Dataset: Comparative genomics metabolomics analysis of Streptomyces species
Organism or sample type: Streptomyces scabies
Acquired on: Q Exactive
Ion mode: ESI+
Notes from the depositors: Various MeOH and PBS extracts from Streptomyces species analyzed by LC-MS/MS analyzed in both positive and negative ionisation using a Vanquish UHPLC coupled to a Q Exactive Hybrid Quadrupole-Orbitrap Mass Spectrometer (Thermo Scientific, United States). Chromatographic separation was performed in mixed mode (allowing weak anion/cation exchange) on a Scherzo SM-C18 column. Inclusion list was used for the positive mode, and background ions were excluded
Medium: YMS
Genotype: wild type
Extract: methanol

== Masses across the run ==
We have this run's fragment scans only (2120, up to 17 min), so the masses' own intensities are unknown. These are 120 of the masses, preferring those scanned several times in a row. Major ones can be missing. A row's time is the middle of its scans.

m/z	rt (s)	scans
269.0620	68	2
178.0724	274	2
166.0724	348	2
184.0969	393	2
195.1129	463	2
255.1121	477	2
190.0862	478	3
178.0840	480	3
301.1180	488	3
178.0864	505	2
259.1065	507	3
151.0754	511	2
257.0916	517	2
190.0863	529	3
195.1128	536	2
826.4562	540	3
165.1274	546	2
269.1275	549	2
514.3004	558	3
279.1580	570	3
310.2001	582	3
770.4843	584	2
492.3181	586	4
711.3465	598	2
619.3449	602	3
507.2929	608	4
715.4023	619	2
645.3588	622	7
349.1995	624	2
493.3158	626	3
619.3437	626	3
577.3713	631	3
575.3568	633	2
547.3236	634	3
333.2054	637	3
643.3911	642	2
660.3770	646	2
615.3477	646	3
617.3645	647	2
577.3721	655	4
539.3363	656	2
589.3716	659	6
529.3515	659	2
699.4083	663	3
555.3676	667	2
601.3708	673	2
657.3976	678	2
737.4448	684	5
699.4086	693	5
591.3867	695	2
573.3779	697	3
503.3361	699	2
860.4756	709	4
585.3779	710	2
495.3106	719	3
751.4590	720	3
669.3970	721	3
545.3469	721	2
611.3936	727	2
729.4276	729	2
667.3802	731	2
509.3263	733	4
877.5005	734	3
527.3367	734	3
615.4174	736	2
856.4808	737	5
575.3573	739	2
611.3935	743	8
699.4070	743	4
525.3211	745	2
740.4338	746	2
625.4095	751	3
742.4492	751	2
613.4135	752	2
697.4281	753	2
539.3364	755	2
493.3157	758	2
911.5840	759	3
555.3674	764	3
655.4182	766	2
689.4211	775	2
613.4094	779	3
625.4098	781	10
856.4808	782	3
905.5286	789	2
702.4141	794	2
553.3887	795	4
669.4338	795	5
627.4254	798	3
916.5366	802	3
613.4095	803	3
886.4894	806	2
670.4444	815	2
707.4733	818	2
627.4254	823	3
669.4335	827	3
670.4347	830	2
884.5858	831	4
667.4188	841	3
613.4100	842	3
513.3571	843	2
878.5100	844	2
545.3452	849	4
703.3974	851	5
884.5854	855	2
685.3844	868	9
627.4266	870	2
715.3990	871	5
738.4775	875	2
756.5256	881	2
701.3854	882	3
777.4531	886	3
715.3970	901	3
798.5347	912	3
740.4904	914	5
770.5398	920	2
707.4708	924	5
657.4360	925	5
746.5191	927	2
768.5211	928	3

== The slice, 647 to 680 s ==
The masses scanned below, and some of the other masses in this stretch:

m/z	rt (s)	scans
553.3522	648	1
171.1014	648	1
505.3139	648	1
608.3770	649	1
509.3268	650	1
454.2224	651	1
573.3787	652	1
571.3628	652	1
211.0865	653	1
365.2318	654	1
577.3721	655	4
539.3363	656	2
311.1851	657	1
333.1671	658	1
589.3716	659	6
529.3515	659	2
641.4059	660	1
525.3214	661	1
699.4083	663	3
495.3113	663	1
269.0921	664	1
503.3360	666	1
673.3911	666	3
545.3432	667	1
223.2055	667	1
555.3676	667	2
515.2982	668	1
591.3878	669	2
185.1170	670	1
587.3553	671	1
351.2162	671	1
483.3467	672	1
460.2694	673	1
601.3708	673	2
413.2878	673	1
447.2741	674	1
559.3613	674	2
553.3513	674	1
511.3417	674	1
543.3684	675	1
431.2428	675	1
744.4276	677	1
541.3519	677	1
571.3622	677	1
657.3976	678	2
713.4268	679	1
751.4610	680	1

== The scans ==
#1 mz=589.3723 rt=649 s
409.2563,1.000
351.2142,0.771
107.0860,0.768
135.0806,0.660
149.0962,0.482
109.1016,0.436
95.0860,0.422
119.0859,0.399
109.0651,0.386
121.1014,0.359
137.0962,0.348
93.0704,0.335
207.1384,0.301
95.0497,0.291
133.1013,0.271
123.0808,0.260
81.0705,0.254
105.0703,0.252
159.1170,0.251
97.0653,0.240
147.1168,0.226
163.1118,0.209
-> Fragments with one fitting formula: 163.1118 C11H15O+, 159.1170 C12H15+, 149.0962 C10H13O+, 147.1168 C11H15+, 137.0962 C9H13O+, 135.0806 C9H11O+, 133.1013 C10H13+, 123.0808 C8H11O+, 121.1014 C9H13+, 119.0859 C9H11+, 109.1016 C8H13+, 109.0651 C7H9O+, 107.0860 C8H11+, 105.0703 C8H9+, 97.0653 C6H9O+, 95.0860 C7H11+, 95.0497 C6H7O+, 93.0704 C7H9+.

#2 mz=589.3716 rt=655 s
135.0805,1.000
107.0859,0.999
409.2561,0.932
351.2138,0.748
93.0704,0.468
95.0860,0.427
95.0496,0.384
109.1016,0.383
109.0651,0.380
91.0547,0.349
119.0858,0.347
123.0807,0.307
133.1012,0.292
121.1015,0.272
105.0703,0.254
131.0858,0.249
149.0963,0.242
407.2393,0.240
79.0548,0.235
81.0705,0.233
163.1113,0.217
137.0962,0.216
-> Tentative composition C34H53O8+. This ion alone may not settle the call. (p = 0.51).
Assigned peaks:
- 79.0548 = C6H7+
- 81.0705 = C6H9+
- 91.0547 = C7H7+
- 93.0704 = C7H9+
- 95.0496 = C6H7O+
- 95.0860 = C7H11+
- 105.0703 = C8H9+
- 107.0859 = C8H11+
- 109.0651 = C7H9O+
- 109.1016 = C8H13+
- 119.0858 = C9H11+
- 121.1015 = C9H13+
- 123.0807 = C8H11O+
- 131.0858 = C10H11+
- 133.1012 = C10H13+
- 135.0805 = C9H11O+
- 137.0962 = C9H13O+
- 149.0963 = C10H13O+
- 163.1113 = C11H15O+

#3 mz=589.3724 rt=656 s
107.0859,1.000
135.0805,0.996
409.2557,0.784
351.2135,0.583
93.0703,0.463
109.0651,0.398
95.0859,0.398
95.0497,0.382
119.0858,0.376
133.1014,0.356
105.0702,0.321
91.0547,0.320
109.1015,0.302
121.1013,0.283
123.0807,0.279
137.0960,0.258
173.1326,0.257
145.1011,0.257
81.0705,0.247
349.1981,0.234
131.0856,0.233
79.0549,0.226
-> Fragments with one fitting formula: 173.1326 C13H17+, 145.1011 C11H13+, 137.0960 C9H13O+, 135.0805 C9H11O+, 133.1014 C10H13+, 131.0856 C10H11+, 123.0807 C8H11O+, 121.1013 C9H13+, 119.0858 C9H11+, 109.1015 C8H13+, 109.0651 C7H9O+, 107.0859 C8H11+, 105.0702 C8H9+, 95.0859 C7H11+, 95.0497 C6H7O+, 93.0703 C7H9+, 91.0547 C7H7+, 81.0705 C6H9+. Commonly read as 91.0547 (benzyl or tropylium), though other structures fit.

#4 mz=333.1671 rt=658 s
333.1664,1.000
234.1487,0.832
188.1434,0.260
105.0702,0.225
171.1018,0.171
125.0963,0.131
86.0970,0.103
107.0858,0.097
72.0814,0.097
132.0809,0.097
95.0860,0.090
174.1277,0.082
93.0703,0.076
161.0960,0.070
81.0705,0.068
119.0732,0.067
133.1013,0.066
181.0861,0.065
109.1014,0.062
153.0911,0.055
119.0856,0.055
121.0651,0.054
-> Fragments with one fitting formula: 174.1277 C12H16N+, 171.1018 C9H15O3+, 161.0960 C11H13O+, 133.1013 C10H13+, 132.0809 C9H10N+, 125.0963 C8H13O+, 121.0651 C8H9O+, 119.0856 C9H11+, 109.1014 C8H13+, 107.0858 C8H11+, 105.0702 C8H9+, 95.0860 C7H11+, 93.0703 C7H9+, 86.0970 C5H12N+, 81.0705 C6H9+.

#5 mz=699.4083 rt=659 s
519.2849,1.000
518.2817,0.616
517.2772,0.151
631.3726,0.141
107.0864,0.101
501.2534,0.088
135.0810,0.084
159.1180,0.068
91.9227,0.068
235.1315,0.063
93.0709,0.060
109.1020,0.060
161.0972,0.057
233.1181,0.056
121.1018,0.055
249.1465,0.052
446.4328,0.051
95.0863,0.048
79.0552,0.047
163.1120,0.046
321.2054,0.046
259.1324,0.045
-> The ion is C38H60NaO10+. A better scan would help confirm this. Much of the strong signal is not assigned to this ion.

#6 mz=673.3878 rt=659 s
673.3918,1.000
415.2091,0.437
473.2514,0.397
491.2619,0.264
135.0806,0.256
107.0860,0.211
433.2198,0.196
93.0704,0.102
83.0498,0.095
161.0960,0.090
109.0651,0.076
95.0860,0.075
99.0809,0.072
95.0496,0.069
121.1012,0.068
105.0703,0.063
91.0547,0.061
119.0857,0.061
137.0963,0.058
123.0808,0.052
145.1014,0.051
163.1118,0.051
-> Fragments with one fitting formula: 163.1118 C11H15O+, 161.0960 C11H13O+, 145.1014 C11H13+, 137.0963 C9H13O+, 135.0806 C9H11O+, 123.0808 C8H11O+, 121.1012 C9H13+, 119.0857 C9H11+, 109.0651 C7H9O+, 107.0860 C8H11+, 105.0703 C8H9+, 99.0809 C6H11O+, 95.0860 C7H11+, 95.0496 C6H7O+, 93.0704 C7H9+, 91.0547 C7H7+, 83.0498 C5H7O+.

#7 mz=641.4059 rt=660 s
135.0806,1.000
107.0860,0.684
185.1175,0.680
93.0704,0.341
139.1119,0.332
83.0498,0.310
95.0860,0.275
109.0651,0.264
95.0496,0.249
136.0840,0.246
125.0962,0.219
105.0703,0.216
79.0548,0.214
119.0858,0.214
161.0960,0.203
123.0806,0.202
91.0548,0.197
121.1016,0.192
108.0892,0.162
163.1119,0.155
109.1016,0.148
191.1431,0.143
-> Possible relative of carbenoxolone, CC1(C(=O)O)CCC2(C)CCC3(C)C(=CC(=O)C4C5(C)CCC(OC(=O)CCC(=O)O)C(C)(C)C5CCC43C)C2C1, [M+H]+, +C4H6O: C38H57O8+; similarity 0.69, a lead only. Tentative formulas, best first: C38H57O8+ 0.18. Fragments with one fitting formula: 163.1119 C11H15O+, 161.0960 C11H13O+, 139.1119 C9H15O+, 135.0806 C9H11O+, 125.0962 C8H13O+, 123.0806 C8H11O+, 121.1016 C9H13+, 119.0858 C9H11+, 109.1016 C8H13+, 109.0651 C7H9O+, 107.0860 C8H11+, 105.0703 C8H9+, 95.0860 C7H11+, 95.0496 C6H7O+, 93.0704 C7H9+, 91.0548 C7H7+, 83.0498 C5H7O+, 79.0548 C6H7+. Commonly read as 91.0548 (benzyl or tropylium), though other structures fit.

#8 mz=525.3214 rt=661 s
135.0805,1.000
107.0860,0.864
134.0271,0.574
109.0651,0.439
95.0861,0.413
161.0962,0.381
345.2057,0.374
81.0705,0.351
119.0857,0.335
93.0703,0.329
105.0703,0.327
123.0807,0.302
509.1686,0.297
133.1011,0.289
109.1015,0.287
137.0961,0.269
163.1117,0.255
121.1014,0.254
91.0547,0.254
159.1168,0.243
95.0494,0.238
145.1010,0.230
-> Tentative composition C32H45O6+. (p = 0.61).
Assigned peaks:
- 81.0705 = C6H9+
- 91.0547 = C7H7+
- 93.0703 = C7H9+
- 95.0494 = C6H7O+
- 95.0861 = C7H11+
- 105.0703 = C8H9+
- 107.0860 = C8H11+
- 109.0651 = C7H9O+
- 109.1015 = C8H13+
- 119.0857 = C9H11+
- 121.1014 = C9H13+
- 123.0807 = C8H11O+
- 133.1011 = C10H13+
- 135.0805 = C9H11O+
- 137.0961 = C9H13O+
- 145.1010 = C11H13+
- 159.1168 = C12H15+
- 161.0962 = C11H13O+
- 163.1117 = C11H15O+
- 345.2057 = C21H29O4+ (loss of C11H16O2)

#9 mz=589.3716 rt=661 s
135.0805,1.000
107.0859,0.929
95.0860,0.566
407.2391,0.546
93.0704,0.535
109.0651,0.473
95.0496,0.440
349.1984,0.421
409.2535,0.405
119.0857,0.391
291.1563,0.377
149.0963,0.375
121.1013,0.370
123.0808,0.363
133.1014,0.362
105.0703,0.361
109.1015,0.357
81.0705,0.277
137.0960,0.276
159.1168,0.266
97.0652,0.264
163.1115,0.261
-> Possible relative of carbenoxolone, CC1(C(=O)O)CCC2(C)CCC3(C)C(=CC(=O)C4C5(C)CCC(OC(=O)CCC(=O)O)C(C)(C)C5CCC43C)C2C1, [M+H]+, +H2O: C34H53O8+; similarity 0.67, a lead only. Fragments with one fitting formula: 159.1168 C12H15+, 149.0963 C10H13O+, 137.0960 C9H13O+, 135.0805 C9H11O+, 133.1014 C10H13+, 123.0808 C8H11O+, 121.1013 C9H13+, 119.0857 C9H11+, 109.1015 C8H13+, 109.0651 C7H9O+, 107.0859 C8H11+, 105.0703 C8H9+, 97.0652 C6H9O+, 95.0860 C7H11+, 95.0496 C6H7O+, 93.0704 C7H9+.

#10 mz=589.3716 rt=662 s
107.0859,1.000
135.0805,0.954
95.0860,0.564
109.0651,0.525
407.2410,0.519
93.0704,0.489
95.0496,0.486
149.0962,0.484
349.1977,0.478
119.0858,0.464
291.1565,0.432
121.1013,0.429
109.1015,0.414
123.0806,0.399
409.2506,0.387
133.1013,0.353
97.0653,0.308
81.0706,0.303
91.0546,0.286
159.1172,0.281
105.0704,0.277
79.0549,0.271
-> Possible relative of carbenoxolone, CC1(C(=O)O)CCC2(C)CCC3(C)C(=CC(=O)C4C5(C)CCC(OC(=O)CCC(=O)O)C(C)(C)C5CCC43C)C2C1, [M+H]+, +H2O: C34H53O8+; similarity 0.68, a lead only. Tentative formulas, best first: C32H54NaO8+ 0.14. Fragments with one fitting formula: 159.1172 C12H15+, 149.0962 C10H13O+, 135.0805 C9H11O+, 133.1013 C10H13+, 123.0806 C8H11O+, 121.1013 C9H13+, 119.0858 C9H11+, 109.1015 C8H13+, 109.0651 C7H9O+, 107.0859 C8H11+, 105.0704 C8H9+, 97.0653 C6H9O+, 95.0860 C7H11+, 95.0496 C6H7O+, 93.0704 C7H9+, 91.0546 C7H7+. Commonly read as 91.0546 (benzyl or tropylium), though other structures fit.

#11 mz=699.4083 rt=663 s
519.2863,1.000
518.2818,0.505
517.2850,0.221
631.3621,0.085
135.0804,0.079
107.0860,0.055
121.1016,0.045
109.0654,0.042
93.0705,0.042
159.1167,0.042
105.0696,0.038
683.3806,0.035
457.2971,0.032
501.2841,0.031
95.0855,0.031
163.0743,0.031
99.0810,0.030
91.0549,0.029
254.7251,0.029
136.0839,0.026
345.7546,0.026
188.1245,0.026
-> Ion C38H60NaO10+, likely [M+Na]+ of C38H60O10; structure open. Much of the strong signal is not assigned to this ion.

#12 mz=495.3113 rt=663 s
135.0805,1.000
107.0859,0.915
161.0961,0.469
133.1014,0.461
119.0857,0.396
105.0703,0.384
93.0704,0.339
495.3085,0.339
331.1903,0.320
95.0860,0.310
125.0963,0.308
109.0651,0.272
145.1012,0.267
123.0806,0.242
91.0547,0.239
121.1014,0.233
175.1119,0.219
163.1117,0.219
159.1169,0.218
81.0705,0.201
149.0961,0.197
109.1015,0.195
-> Tentative composition C31H43O5+. (p = 0.81).
Assigned peaks:
- 81.0705 = C6H9+
- 91.0547 = C7H7+
- 93.0704 = C7H9+
- 95.0860 = C7H11+
- 105.0703 = C8H9+
- 107.0859 = C8H11+
- 109.0651 = C7H9O+
- 109.1015 = C8H13+
- 119.0857 = C9H11+
- 121.1014 = C9H13+
- 123.0806 = C8H11O+
- 125.0963 = C8H13O+
- 133.1014 = C10H13+
- 135.0805 = C9H11O+
- 145.1012 = C11H13+
- 149.0961 = C10H13O+
- 159.1169 = C12H15+
- 161.0961 = C11H13O+
- 163.1117 = C11H15O+
- 175.1119 = C12H15O+
- 331.1903 = C20H27O4+ (loss of C11H16O)
- 495.3085 = precursor

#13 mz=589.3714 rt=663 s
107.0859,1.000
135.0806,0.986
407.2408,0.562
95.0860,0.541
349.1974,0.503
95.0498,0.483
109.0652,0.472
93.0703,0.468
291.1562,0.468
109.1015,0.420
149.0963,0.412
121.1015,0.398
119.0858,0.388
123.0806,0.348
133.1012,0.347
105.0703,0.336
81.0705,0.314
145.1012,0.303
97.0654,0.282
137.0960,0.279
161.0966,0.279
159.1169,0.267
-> Fragments with one fitting formula: 159.1169 C12H15+, 149.0963 C10H13O+, 145.1012 C11H13+, 137.0960 C9H13O+, 135.0806 C9H11O+, 133.1012 C10H13+, 123.0806 C8H11O+, 121.1015 C9H13+, 119.0858 C9H11+, 109.1015 C8H13+, 109.0652 C7H9O+, 107.0859 C8H11+, 105.0703 C8H9+, 97.0654 C6H9O+, 95.0860 C7H11+, 95.0498 C6H7O+, 93.0703 C7H9+.

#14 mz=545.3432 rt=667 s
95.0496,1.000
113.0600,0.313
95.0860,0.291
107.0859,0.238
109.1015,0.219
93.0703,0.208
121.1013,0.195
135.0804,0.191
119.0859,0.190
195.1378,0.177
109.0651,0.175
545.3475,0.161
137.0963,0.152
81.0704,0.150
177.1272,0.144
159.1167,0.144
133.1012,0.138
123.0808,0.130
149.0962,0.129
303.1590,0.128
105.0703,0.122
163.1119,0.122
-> Fragments with one fitting formula: 163.1119 C11H15O+, 159.1167 C12H15+, 149.0962 C10H13O+, 137.0963 C9H13O+, 135.0804 C9H11O+, 133.1012 C10H13+, 123.0808 C8H11O+, 121.1013 C9H13+, 119.0859 C9H11+, 113.0600 C6H9O2+, 109.1015 C8H13+, 109.0651 C7H9O+, 107.0859 C8H11+, 105.0703 C8H9+, 95.0860 C7H11+, 95.0496 C6H7O+, 93.0703 C7H9+, 81.0704 C6H9+.

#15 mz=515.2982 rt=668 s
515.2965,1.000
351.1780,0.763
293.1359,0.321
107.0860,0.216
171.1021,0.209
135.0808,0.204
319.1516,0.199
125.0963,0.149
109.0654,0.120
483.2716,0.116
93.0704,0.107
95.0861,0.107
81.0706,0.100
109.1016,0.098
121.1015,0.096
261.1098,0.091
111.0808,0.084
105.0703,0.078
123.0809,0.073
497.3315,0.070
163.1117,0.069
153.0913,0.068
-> Tentative formulas, best first: C28H44NaO7+ 0.24. Fragments with one fitting formula: 171.1021 C9H15O3+, 163.1117 C11H15O+, 153.0913 C9H13O2+, 135.0808 C9H11O+, 125.0963 C8H13O+, 123.0809 C8H11O+, 121.1015 C9H13+, 111.0808 C7H11O+, 109.1016 C8H13+, 109.0654 C7H9O+, 107.0860 C8H11+, 105.0703 C8H9+, 95.0861 C7H11+, 93.0704 C7H9+.

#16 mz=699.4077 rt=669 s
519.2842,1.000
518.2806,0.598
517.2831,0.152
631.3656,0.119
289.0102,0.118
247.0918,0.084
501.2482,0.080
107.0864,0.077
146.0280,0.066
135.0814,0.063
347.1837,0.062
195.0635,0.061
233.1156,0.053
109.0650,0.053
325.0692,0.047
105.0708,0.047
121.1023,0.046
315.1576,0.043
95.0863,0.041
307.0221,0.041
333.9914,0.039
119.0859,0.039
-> The ion is C38H60NaO10+. A better scan would help confirm this. Much of the strong signal is not assigned to this ion.

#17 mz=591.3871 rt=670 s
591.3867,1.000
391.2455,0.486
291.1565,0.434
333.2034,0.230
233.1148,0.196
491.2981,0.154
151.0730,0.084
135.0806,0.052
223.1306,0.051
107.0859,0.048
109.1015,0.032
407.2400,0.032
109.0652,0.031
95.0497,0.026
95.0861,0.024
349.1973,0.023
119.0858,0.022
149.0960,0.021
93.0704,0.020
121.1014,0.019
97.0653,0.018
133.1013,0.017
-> Tentative formulas, best first: C32H56NaO8+ 0.41. Fragments with one fitting formula: 135.0806 C9H11O+, 109.1015 C8H13+, 109.0652 C7H9O+, 107.0859 C8H11+, 95.0497 C6H7O+.

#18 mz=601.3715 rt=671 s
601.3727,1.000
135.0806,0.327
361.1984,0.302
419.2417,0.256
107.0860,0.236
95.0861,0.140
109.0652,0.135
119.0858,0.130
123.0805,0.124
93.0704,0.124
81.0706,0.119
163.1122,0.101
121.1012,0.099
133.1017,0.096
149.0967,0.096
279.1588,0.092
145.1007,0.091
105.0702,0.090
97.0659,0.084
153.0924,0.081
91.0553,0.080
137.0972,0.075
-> Ion C33H54NaO8+, likely [M+Na]+ of C33H54O8; structure open. A better scan would help confirm this. (p = 0.73).
Assigned peaks:
- 81.0706 = C6H9+
- 91.0553 = C7H7+
- 93.0704 = C7H9+
- 95.0861 = C7H11+
- 97.0659 = C6H9O+
- 105.0702 = C8H9+
- 107.0860 = C8H11+
- 109.0652 = C7H9O+
- 119.0858 = C9H11+
- 121.1012 = C9H13+
- 123.0805 = C8H11O+
- 133.1017 = C10H13+
- 135.0806 = C9H11O+
- 137.0972 = C9H13O+
- 145.1007 = C11H13+
- 149.0967 = C10H13O+
- 163.1122 = C11H15O+
- 279.1588 = C16H23O4+
- 361.1984 = C19H30NaO5+
- 419.2417 = C22H36NaO6+ (loss of C11H18O2)
- 601.3727 = precursor

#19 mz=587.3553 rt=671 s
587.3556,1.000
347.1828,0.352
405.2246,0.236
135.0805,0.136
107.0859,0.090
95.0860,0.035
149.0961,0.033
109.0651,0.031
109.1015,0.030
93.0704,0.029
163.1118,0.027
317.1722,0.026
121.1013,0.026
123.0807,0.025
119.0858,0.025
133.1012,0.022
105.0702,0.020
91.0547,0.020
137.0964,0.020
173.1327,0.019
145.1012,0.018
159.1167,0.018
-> Tentative formulas, best first: C27H56O11P+ 0.32; C32H52NaO8+ 0.17. Fragments with one fitting formula: 173.1327 C13H17+, 163.1118 C11H15O+, 159.1167 C12H15+, 149.0961 C10H13O+, 145.1012 C11H13+, 137.0964 C9H13O+, 135.0805 C9H11O+, 133.1012 C10H13+, 123.0807 C8H11O+, 121.1013 C9H13+, 119.0858 C9H11+, 109.1015 C8H13+, 109.0651 C7H9O+, 107.0859 C8H11+, 105.0702 C8H9+, 95.0860 C7H11+, 93.0704 C7H9+, 91.0547 C7H7+.

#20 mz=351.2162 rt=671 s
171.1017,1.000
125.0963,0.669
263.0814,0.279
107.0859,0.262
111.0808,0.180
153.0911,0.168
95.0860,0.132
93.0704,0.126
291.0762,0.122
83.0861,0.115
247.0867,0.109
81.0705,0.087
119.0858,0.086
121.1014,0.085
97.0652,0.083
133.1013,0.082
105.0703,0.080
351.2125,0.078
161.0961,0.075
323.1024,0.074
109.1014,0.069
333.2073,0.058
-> Ion C20H31O5+, likely [M+H]+ of C20H30O5; structure open. (p = 0.76).
Assigned peaks:
- 81.0705 = C6H9+
- 83.0861 = C6H11+
- 93.0704 = C7H9+
- 95.0860 = C7H11+
- 97.0652 = C6H9O+
- 105.0703 = C8H9+
- 107.0859 = C8H11+
- 109.1014 = C8H13+
- 111.0808 = C7H11O+
- 119.0858 = C9H11+
- 121.1014 = C9H13+
- 125.0963 = C8H13O+
- 133.1013 = C10H13+
- 153.0911 = C9H13O2+ (loss of C11H18O3)
- 161.0961 = C11H13O+ (loss of C9H18O4)
- 171.1017 = C9H15O3+ (loss of C11H16O2)
- 333.2073 = C20H29O4+ (loss of H2O)

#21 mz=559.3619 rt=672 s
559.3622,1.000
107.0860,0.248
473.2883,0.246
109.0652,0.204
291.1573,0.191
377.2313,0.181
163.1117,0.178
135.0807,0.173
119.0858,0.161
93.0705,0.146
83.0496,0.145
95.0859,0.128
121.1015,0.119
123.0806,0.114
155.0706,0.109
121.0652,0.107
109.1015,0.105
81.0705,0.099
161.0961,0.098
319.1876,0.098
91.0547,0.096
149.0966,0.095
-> Fragments with one fitting formula: 163.1117 C11H15O+, 161.0961 C11H13O+, 155.0706 C8H11O3+, 149.0966 C10H13O+, 135.0807 C9H11O+, 123.0806 C8H11O+, 121.1015 C9H13+, 121.0652 C8H9O+, 119.0858 C9H11+, 109.1015 C8H13+, 109.0652 C7H9O+, 107.0860 C8H11+, 95.0859 C7H11+, 93.0705 C7H9+, 91.0547 C7H7+, 83.0496 C5H7O+, 81.0705 C6H9+. Commonly read as 91.0547 (benzyl or tropylium), though other structures fit.

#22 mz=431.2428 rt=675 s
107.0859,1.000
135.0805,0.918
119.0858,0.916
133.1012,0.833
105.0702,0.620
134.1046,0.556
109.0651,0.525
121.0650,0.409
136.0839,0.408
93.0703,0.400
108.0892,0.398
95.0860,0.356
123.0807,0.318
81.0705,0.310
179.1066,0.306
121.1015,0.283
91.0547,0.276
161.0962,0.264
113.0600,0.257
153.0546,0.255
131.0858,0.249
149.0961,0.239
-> Ion C25H35O6+, likely [M+H]+ of C25H34O6; structure open. (p = 0.82).
Assigned peaks:
- 81.0705 = C6H9+
- 91.0547 = C7H7+
- 93.0703 = C7H9+
- 95.0860 = C7H11+
- 105.0702 = C8H9+
- 107.0859 = C8H11+
- 109.0651 = C7H9O+
- 113.0600 = C6H9O2+
- 119.0858 = C9H11+
- 121.0650 = C8H9O+
- 121.1015 = C9H13+
- 123.0807 = C8H11O+
- 131.0858 = C10H11+
- 133.1012 = C10H13+
- 135.0805 = C9H11O+
- 149.0961 = C10H13O+
- 153.0546 = C8H9O3+
- 161.0962 = C11H13O+
- 179.1066 = C11H15O2+

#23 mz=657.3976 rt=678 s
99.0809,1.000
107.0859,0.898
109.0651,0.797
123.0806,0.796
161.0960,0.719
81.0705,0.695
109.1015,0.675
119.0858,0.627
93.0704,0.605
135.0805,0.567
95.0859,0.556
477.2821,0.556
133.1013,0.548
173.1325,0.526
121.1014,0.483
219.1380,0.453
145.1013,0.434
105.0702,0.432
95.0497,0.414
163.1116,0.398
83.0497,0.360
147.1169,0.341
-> Tentative formulas, best first: C31H62O12P+ 0.36; C36H58NaO9+ 0.13. Fragments with one fitting formula: 173.1325 C13H17+, 163.1116 C11H15O+, 161.0960 C11H13O+, 147.1169 C11H15+, 145.1013 C11H13+, 135.0805 C9H11O+, 133.1013 C10H13+, 123.0806 C8H11O+, 121.1014 C9H13+, 119.0858 C9H11+, 109.1015 C8H13+, 109.0651 C7H9O+, 107.0859 C8H11+, 105.0702 C8H9+, 99.0809 C6H11O+, 95.0859 C7H11+, 95.0497 C6H7O+, 93.0704 C7H9+, 83.0497 C5H7O+, 81.0705 C6H9+.

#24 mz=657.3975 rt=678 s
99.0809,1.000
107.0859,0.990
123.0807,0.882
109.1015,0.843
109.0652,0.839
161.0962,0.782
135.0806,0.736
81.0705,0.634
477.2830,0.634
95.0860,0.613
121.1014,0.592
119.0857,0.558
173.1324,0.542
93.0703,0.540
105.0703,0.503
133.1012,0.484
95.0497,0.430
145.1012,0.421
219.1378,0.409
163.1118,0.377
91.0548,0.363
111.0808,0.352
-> Tentative formulas, best first: C31H62O12P+ 0.29; C36H58NaO9+ 0.12. Fragments with one fitting formula: 173.1324 C13H17+, 163.1118 C11H15O+, 145.1012 C11H13+, 135.0806 C9H11O+, 133.1012 C10H13+, 123.0807 C8H11O+, 121.1014 C9H13+, 119.0857 C9H11+, 111.0808 C7H11O+, 109.1015 C8H13+, 109.0652 C7H9O+, 107.0859 C8H11+, 105.0703 C8H9+, 99.0809 C6H11O+, 95.0860 C7H11+, 95.0497 C6H7O+, 93.0703 C7H9+, 91.0548 C7H7+. Commonly read as 91.0548 (benzyl or tropylium), though other structures fit.

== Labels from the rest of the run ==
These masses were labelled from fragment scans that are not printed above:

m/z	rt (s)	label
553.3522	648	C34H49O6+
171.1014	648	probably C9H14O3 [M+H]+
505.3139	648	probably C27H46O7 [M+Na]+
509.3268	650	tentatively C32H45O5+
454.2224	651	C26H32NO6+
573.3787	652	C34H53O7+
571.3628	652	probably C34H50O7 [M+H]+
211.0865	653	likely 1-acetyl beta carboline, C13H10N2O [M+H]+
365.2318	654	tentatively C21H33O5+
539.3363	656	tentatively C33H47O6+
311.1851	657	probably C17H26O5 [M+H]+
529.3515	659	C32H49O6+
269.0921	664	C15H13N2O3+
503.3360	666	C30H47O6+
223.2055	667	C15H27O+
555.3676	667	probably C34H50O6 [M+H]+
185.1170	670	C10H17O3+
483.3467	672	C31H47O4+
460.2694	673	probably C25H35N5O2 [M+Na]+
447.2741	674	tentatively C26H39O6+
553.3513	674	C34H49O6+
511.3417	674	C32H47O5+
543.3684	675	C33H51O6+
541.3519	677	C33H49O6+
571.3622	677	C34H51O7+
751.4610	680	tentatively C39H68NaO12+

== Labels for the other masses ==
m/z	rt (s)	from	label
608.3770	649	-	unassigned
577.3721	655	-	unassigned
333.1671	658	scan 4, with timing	probably [M+Na]+ of the molecule that gives 311.1851 (C17H26O5)
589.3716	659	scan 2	tentatively C34H53O8+
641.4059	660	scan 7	unassigned
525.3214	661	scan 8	tentatively C32H45O6+
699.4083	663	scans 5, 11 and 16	probably C38H60O10 [M+Na]+ (the spectrum may be mixed)
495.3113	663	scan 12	tentatively C31H43O5+
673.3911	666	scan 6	unassigned
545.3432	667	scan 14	unassigned
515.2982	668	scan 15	unassigned
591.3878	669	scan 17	unassigned
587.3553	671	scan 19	unassigned
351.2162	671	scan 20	probably C20H30O5 [M+H]+
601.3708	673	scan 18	probably C33H54O8 [M+Na]+
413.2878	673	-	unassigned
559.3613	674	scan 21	unassigned
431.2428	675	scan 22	probably C25H34O6 [M+H]+
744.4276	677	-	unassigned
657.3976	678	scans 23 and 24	unassigned
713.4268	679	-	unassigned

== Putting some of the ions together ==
- At 657 s, 2 masses probably come from one molecule, C17H26O5: 311.1851 [M+H]+ and 333.1671 [M+Na]+.